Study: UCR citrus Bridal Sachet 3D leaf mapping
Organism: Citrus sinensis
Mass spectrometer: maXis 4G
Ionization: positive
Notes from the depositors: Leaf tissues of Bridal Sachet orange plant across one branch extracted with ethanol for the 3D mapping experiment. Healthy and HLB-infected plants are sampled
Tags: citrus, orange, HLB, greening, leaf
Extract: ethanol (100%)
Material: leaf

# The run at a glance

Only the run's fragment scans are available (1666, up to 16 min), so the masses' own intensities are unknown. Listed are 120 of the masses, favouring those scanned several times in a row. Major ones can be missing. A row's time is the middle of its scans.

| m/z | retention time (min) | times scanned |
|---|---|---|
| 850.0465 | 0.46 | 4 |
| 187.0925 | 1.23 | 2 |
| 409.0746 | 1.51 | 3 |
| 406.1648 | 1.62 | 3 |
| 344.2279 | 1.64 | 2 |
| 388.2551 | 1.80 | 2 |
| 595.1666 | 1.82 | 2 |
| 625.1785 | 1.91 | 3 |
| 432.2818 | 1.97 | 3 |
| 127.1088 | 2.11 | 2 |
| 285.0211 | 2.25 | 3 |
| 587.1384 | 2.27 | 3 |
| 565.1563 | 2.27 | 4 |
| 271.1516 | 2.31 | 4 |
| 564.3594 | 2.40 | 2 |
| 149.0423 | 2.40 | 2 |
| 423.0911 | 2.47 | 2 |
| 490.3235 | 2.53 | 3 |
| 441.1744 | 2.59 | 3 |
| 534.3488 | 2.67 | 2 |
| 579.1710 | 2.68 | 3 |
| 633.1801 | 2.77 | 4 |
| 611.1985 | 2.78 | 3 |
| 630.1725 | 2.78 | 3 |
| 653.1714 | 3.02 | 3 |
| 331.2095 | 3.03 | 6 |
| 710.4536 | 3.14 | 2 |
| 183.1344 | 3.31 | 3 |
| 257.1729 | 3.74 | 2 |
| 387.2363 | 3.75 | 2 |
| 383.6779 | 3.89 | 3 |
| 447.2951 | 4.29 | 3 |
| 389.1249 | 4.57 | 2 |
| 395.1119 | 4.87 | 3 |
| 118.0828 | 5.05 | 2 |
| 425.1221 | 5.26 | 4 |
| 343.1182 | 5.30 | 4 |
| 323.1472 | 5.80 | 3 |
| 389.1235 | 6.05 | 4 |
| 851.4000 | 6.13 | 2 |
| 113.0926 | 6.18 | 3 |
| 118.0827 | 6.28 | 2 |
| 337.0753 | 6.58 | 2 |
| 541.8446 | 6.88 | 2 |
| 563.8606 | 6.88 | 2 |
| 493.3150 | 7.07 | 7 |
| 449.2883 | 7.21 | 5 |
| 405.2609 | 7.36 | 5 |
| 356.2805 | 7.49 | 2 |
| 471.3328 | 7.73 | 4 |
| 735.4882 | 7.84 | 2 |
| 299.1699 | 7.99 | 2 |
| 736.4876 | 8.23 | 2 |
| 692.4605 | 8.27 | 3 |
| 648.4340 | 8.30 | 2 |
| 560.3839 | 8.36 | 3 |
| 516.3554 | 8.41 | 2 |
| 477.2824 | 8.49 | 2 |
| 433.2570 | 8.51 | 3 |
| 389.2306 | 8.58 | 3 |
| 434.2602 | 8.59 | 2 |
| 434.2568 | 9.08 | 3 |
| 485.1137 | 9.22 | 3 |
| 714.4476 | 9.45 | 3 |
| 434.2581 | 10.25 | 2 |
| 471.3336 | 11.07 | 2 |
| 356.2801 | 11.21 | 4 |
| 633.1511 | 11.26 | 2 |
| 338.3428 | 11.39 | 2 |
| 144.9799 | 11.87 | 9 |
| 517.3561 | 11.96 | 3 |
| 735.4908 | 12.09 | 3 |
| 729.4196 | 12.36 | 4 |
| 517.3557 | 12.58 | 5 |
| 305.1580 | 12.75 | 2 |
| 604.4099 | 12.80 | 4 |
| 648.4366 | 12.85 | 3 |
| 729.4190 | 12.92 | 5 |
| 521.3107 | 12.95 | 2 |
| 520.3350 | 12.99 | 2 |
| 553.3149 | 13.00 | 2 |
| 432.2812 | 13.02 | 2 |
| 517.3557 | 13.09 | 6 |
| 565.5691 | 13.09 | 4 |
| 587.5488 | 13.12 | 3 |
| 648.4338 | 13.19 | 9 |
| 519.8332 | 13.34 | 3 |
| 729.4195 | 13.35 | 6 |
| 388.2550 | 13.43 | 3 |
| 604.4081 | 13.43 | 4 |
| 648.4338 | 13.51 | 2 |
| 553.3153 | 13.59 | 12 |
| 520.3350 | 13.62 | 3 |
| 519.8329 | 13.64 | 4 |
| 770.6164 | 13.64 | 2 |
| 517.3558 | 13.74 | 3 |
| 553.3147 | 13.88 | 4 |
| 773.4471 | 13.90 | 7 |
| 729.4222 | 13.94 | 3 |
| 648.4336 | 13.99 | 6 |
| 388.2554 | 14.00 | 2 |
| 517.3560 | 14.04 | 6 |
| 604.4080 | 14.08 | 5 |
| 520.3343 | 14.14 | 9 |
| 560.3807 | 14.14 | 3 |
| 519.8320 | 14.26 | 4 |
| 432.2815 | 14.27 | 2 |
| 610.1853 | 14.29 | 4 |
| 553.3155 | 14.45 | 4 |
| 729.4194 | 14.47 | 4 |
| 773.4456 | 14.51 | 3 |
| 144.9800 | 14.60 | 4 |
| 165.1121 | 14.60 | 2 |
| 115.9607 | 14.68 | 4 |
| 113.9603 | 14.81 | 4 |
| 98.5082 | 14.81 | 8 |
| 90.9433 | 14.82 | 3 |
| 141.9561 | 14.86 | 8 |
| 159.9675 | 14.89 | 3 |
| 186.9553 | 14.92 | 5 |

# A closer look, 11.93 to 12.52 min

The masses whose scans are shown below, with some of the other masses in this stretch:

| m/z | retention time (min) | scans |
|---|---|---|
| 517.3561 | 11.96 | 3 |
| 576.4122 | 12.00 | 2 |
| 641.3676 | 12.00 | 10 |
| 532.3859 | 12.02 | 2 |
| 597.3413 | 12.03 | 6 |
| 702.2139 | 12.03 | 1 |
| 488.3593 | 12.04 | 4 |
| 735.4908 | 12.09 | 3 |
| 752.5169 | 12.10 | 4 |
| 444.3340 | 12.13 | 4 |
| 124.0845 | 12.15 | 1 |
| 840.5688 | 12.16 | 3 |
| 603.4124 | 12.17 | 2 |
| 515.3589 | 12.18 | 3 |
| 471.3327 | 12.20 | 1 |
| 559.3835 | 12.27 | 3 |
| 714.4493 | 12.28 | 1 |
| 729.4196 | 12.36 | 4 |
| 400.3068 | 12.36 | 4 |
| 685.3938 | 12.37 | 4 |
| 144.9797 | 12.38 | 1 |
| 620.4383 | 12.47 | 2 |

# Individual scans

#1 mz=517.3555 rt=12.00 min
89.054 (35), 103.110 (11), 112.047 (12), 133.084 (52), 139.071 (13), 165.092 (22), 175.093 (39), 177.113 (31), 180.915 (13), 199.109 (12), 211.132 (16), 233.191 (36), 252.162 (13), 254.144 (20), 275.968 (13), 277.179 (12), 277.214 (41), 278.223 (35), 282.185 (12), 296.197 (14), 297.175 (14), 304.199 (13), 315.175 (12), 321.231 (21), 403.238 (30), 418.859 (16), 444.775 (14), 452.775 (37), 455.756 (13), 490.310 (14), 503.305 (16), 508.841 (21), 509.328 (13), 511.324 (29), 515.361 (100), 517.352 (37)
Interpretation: Best ion formula, uncertain: C28H51O8+. What was isolated is the M+2 isotope of that ion.

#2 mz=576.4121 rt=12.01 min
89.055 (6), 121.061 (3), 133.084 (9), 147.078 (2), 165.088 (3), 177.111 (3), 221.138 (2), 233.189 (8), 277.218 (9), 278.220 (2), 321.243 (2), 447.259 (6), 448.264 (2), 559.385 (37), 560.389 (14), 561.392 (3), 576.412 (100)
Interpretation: [M+NH4]+ of C30H54O9, probably Anapoe-X-114, CC(C)(C)CC(C)(C)c1ccc(OCCOCCOCCOCCOCCOCCOCCOCCO)cc1. Likely class: Benzene and substituted derivatives.
Assigned peaks: 221.138 C10H21O5+ | 447.259 C22H39O9+ (C8H19N lost) | 559.385 C30H55O9+ (NH3 lost) | 576.412 precursor
Chance of each structure for C30H54O9 [M+NH4]+: 75% Anapoe-X-114, CC(C)(C)CC(C)(C)c1ccc(OCCOCCOCCOCCOCCOCCOCCOCCO)cc1 | 4% CCCCCCCCc1ccc(OCCOCCOCCOCCOCCOCCOCCOCCO)cc1 | 21% not listed

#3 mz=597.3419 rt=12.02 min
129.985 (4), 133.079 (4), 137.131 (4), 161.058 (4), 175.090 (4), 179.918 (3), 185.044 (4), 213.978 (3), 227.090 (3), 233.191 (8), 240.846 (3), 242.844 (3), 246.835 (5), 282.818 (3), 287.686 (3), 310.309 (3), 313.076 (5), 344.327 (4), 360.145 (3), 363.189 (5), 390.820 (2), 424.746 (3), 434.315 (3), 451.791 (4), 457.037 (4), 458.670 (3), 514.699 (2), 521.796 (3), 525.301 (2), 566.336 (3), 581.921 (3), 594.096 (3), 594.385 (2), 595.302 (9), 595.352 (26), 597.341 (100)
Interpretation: The ion is C30H54KO9+. This ion alone may not settle the call.

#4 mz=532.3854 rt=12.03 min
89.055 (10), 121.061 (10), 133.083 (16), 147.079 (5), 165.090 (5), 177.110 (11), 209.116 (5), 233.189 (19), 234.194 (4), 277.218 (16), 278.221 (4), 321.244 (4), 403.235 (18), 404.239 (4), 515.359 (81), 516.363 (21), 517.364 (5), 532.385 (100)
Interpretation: [M+NH4]+ of C28H50O8, probably CC(C)(C)CC(C)(C)c1ccc(OCCOCCOCCOCCOCCOCCOCCO)cc1. Likely class: Benzene and substituted derivatives.
Assigned peaks: 147.079 C10H11O+ | 165.090 C10H13O2+ | 209.116 C12H17O3+ | 403.235 C20H35O8+ (C8H19N lost) | 515.359 C28H51O8+ (NH3 lost) | 532.385 precursor
Chance of each structure for C28H50O8 [M+NH4]+: 76% CC(C)(C)CC(C)(C)c1ccc(OCCOCCOCCOCCOCCOCCOCCO)cc1 | 4% CCCCCC(C)(C)c1ccc(OCCOCCOCCOCCOCCOCCOCCO)cc1 | 20% not listed

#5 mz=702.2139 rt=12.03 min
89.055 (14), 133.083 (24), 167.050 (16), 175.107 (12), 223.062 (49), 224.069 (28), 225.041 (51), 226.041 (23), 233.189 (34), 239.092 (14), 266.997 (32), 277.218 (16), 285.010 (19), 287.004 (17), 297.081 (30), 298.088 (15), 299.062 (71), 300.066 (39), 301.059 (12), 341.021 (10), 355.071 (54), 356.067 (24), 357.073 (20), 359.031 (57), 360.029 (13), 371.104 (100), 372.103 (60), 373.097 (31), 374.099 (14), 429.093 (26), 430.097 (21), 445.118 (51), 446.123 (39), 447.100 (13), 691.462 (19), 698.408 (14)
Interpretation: Likely siloxane background ion.

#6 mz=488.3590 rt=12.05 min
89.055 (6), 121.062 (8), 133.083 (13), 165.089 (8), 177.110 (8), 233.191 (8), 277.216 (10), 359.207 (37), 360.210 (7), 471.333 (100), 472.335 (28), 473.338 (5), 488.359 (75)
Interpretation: [M+NH4]+ of C26H46O7, probably CC(C)(C)CC(C)(C)c1ccc(OCCOCCOCCOCCOCCOCCO)cc1. Likely class: Benzene and substituted derivatives.
Assigned peaks: 359.207 C18H31O7+ (C8H19N lost) | 471.333 C26H47O7+ (NH3 lost) | 488.359 precursor
Chance of each structure for C26H46O7 [M+NH4]+: 76% CC(C)(C)CC(C)(C)c1ccc(OCCOCCOCCOCCOCCOCCO)cc1 | 24% not listed

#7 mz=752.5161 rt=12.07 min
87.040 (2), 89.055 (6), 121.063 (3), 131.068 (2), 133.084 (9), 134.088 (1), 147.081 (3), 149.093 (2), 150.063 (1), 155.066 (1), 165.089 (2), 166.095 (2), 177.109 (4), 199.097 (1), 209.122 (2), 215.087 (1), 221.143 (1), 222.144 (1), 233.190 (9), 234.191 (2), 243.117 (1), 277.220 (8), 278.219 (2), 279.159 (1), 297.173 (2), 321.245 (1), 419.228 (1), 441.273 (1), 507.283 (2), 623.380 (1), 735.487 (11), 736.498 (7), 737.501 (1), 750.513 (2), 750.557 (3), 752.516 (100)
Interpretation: Likely formula C38H70O13 ([M+NH4]+, ion C38H74NO13+). A better scan would help confirm this.
Assigned peaks: 147.081 C10H11O+ | 165.089 C10H13O2+ | 199.097 C10H15O4+ | 243.117 C19H15+ | 279.159 C16H23O4+ | 419.228 C20H35O9+ | 507.283 C24H43O11+ | 735.487 C38H71O13+ (NH3 lost)

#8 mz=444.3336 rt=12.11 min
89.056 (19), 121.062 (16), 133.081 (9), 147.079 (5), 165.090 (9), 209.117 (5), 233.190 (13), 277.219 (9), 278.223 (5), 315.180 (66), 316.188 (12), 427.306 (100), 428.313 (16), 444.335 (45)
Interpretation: [M+NH4]+ of C24H42O6, probably CC(C)(C)CC(C)(C)c1ccc(OCCOCCOCCOCCOCCO)cc1.
Assigned peaks: 147.079 C10H11O+ | 165.090 C10H13O2+ | 209.117 C12H17O3+ | 315.180 C16H27O6+ (C8H19N lost) | 427.306 C24H43O6+ (NH3 lost) | 444.335 precursor
Chance of each structure for C24H42O6 [M+NH4]+: 74% CC(C)(C)CC(C)(C)c1ccc(OCCOCCOCCOCCOCCO)cc1 | 5% CCCCCC(C)(C)c1ccc(OCCOCCOCCOCCOCCO)cc1 | 21% not listed

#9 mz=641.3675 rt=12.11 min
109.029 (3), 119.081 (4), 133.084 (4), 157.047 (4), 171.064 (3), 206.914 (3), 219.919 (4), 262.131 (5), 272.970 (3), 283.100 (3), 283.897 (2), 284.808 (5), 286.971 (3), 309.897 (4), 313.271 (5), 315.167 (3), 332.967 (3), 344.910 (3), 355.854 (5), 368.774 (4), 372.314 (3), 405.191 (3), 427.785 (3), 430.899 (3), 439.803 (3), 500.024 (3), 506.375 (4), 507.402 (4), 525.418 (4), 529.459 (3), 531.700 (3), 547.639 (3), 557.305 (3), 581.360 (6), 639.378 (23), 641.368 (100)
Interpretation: Best ion formula, uncertain: C32H58KO10+. This ion alone may not settle the call.

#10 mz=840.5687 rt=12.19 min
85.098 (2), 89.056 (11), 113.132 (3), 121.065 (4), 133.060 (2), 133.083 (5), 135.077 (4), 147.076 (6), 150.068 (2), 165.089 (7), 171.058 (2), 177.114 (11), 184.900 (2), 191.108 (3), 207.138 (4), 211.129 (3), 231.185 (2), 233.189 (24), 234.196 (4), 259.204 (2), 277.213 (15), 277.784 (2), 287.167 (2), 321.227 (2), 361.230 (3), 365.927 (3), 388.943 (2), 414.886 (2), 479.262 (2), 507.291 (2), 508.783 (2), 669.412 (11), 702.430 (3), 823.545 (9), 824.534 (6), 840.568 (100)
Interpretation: The ion is C42H82NO15+. A better scan would help confirm this.
Assigned peaks: 113.132 C8H17+ | 207.138 C13H19O2+ | 259.204 C18H27O+ | 277.213 C18H29O2+ | 321.227 C16H33O6+ | 702.430 C32H64NO15+ (C10H18 lost) | 823.545 C42H79O15+ (NH3 lost) | 824.534 C41H78NO15+ (CH4 lost) | 840.568 precursor

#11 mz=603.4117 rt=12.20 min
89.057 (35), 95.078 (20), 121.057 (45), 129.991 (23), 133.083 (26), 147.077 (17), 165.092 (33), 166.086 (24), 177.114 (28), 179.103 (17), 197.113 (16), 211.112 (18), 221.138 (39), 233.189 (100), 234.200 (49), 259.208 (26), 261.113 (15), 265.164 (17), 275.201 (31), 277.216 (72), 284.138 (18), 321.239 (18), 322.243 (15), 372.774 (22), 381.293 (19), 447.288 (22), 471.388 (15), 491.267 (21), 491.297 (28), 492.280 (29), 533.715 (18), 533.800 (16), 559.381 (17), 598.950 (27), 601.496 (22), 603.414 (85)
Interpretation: Best ion formula, uncertain: C32H59O10+. A better scan would help confirm this. Much of the strong signal is not assigned to this ion.

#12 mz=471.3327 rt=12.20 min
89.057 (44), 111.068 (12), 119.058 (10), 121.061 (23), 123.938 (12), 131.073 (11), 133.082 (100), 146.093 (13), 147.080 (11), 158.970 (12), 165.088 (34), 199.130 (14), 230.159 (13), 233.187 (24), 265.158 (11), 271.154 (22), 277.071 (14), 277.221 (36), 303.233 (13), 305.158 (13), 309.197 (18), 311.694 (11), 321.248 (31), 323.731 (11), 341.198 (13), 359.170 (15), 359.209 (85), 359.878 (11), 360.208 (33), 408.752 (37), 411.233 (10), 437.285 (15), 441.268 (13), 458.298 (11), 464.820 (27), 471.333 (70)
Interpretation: Best ion formula, uncertain: C26H47O7+. Much of the strong signal is not assigned to this ion.

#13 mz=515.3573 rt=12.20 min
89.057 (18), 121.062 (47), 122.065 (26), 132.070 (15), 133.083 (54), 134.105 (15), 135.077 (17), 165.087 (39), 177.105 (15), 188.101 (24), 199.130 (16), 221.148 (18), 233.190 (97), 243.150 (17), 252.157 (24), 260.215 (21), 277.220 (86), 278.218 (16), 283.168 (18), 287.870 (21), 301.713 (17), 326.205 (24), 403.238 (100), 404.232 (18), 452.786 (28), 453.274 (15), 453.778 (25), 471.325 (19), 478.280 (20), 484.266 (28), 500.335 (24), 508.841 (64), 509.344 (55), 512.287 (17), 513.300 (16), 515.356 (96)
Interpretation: Best ion formula, uncertain: C28H51O8+. A better scan would help confirm this. Much of the strong signal is not assigned to this ion.

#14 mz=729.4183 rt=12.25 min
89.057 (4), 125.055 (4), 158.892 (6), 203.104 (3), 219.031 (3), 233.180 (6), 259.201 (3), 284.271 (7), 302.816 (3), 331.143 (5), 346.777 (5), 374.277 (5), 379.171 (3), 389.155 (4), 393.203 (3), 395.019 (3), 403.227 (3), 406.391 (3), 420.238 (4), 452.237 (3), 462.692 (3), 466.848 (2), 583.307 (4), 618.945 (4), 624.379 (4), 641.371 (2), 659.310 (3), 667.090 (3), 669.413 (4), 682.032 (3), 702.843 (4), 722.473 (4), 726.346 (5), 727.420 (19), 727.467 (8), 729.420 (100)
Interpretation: Best ion formula, uncertain: C36H66KO12+. This ion alone may not settle the call.

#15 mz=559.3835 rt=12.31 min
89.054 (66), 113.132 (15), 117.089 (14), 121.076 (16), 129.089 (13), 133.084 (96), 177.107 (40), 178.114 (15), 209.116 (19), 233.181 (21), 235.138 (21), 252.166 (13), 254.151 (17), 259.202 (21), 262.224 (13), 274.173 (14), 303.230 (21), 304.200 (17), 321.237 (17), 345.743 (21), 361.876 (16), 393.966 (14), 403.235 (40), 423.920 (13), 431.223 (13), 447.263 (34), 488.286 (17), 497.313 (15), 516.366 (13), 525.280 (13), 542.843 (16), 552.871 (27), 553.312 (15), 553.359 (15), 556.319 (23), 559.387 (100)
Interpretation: Best ion formula, uncertain: C30H55O9+. A better scan would help confirm this. Much of the strong signal is not assigned to this ion.

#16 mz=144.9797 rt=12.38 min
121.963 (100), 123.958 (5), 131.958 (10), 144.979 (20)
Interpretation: Likely inorganic or metal-containing ion. A better scan would help confirm this.

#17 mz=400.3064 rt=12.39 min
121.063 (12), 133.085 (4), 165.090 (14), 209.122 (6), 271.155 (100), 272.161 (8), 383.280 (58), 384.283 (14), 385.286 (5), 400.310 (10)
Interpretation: Tentatively Triton X-45(n=4), CC(C)(C)CC(C)(C)c1ccc(OCCOCCOCCOCCO)cc1 (C22H38O5, [M+NH4]+). Likely class: Benzene and substituted derivatives.
Assigned peaks: 165.090 C10H13O2+ | 271.155 C14H23O5+ (C8H19N lost) | 383.280 C22H39O5+ (NH3 lost)
Chance of each structure for C22H38O5 [M+NH4]+: 67% Triton X-45(n=4), CC(C)(C)CC(C)(C)c1ccc(OCCOCCOCCOCCO)cc1 | 3% CCCCCC(C)(C)c1ccc(OCCOCCOCCOCCO)cc1 | 30% not listed

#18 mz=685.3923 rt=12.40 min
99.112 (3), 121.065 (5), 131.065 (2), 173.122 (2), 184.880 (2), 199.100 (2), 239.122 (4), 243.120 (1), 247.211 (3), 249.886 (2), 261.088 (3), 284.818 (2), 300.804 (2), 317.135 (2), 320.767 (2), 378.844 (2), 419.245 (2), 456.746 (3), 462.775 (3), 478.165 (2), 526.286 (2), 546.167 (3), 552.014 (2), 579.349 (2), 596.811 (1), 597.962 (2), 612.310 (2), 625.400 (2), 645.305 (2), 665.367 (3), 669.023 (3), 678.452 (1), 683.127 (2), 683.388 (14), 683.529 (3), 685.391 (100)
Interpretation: Best ion formula, uncertain: C34H62KO11+. This ion alone may not settle the call.

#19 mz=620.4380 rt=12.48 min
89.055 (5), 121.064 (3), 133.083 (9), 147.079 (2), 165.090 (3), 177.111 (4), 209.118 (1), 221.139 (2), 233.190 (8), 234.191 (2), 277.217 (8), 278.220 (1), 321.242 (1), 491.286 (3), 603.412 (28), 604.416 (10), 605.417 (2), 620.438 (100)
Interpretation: Tentatively Igepal CA, CC(C)(C)CC(C)(C)c1ccc(OCCOCCOCCOCCOCCOCCOCCOCCOCCO)cc1 (C32H58O10, [M+NH4]+).
Assigned peaks: 147.079 C10H11O+ | 165.090 C10H13O2+ | 209.118 C12H17O3+ | 221.139 C10H21O5+ | 277.217 C18H29O2+ | 321.242 C20H33O3+ | 491.286 C24H43O10+ (C8H19N lost) | 603.412 C32H59O10+ (NH3 lost) | 620.438 precursor
Chance of each structure for C32H58O10 [M+NH4]+: 60% Igepal CA, CC(C)(C)CC(C)(C)c1ccc(OCCOCCOCCOCCOCCOCCOCCOCCOCCO)cc1 | 13% CCCCCCCCc1ccc(OCCOCCOCCOCCOCCOCCOCCOCCOCCO)cc1 | 27% not listed

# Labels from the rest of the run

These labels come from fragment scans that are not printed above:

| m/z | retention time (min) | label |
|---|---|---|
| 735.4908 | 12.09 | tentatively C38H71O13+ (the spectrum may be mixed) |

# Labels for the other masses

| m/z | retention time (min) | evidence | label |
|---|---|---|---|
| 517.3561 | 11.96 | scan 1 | perhaps an isotope peak of C28H51O8+ |
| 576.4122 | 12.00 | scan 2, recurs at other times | likely Anapoe-X-114, C30H54O9 [M+NH4]+, usually a lab contaminant (perhaps background, or a peak's tail) |
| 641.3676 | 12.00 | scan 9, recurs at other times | tentatively C32H58KO10+ (perhaps background, or a peak's tail) |
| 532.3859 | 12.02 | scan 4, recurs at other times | likely CC(C)(C)CC(C)(C)c1ccc(OCCOCCOCCOCCOCCOCCOCCO)cc1, C28H50O8 [M+NH4]+, usually a lab contaminant (perhaps background, or a peak's tail) |
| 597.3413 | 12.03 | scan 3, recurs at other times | probably C30H54KO9+ (perhaps background, or a peak's tail) |
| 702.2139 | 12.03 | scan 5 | probably a siloxane background ion |
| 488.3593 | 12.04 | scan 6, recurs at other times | likely CC(C)(C)CC(C)(C)c1ccc(OCCOCCOCCOCCOCCOCCO)cc1, C26H46O7 [M+NH4]+, usually a lab contaminant (perhaps background, or a peak's tail) |
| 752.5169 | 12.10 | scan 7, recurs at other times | probably C38H70O13 [M+NH4]+ (perhaps background, or a peak's tail) |
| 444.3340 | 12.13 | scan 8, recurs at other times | likely CC(C)(C)CC(C)(C)c1ccc(OCCOCCOCCOCCOCCO)cc1, C24H42O6 [M+NH4]+, usually a lab contaminant (perhaps background, or a peak's tail) |
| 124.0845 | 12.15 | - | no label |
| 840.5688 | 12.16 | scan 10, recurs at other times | probably C42H82NO15+ (perhaps background, or a peak's tail) |
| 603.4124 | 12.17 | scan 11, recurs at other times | tentatively C32H59O10+ (the spectrum may be mixed) (perhaps background, or a peak's tail) |
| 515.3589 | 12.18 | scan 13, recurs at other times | tentatively C28H51O8+ (the spectrum may be mixed) (perhaps background, or a peak's tail) |
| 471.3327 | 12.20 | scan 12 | tentatively C26H47O7+ (the spectrum may be mixed) |
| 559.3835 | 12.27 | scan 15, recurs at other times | tentatively C30H55O9+ (the spectrum may be mixed) (perhaps background, or a peak's tail) |
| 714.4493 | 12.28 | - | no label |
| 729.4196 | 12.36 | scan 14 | tentatively C36H66KO12+ |
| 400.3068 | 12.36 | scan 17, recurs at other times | tentatively Triton X-45(n=4), C22H38O5 [M+NH4]+, usually a lab contaminant (perhaps background, or a peak's tail) |
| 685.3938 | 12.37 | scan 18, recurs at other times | tentatively C34H62KO11+ (perhaps background, or a peak's tail) |
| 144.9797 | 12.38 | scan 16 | probably an inorganic or metal-containing ion |
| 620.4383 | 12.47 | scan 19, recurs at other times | tentatively Igepal CA, C32H58O10 [M+NH4]+, usually a lab contaminant (perhaps background, or a peak's tail) |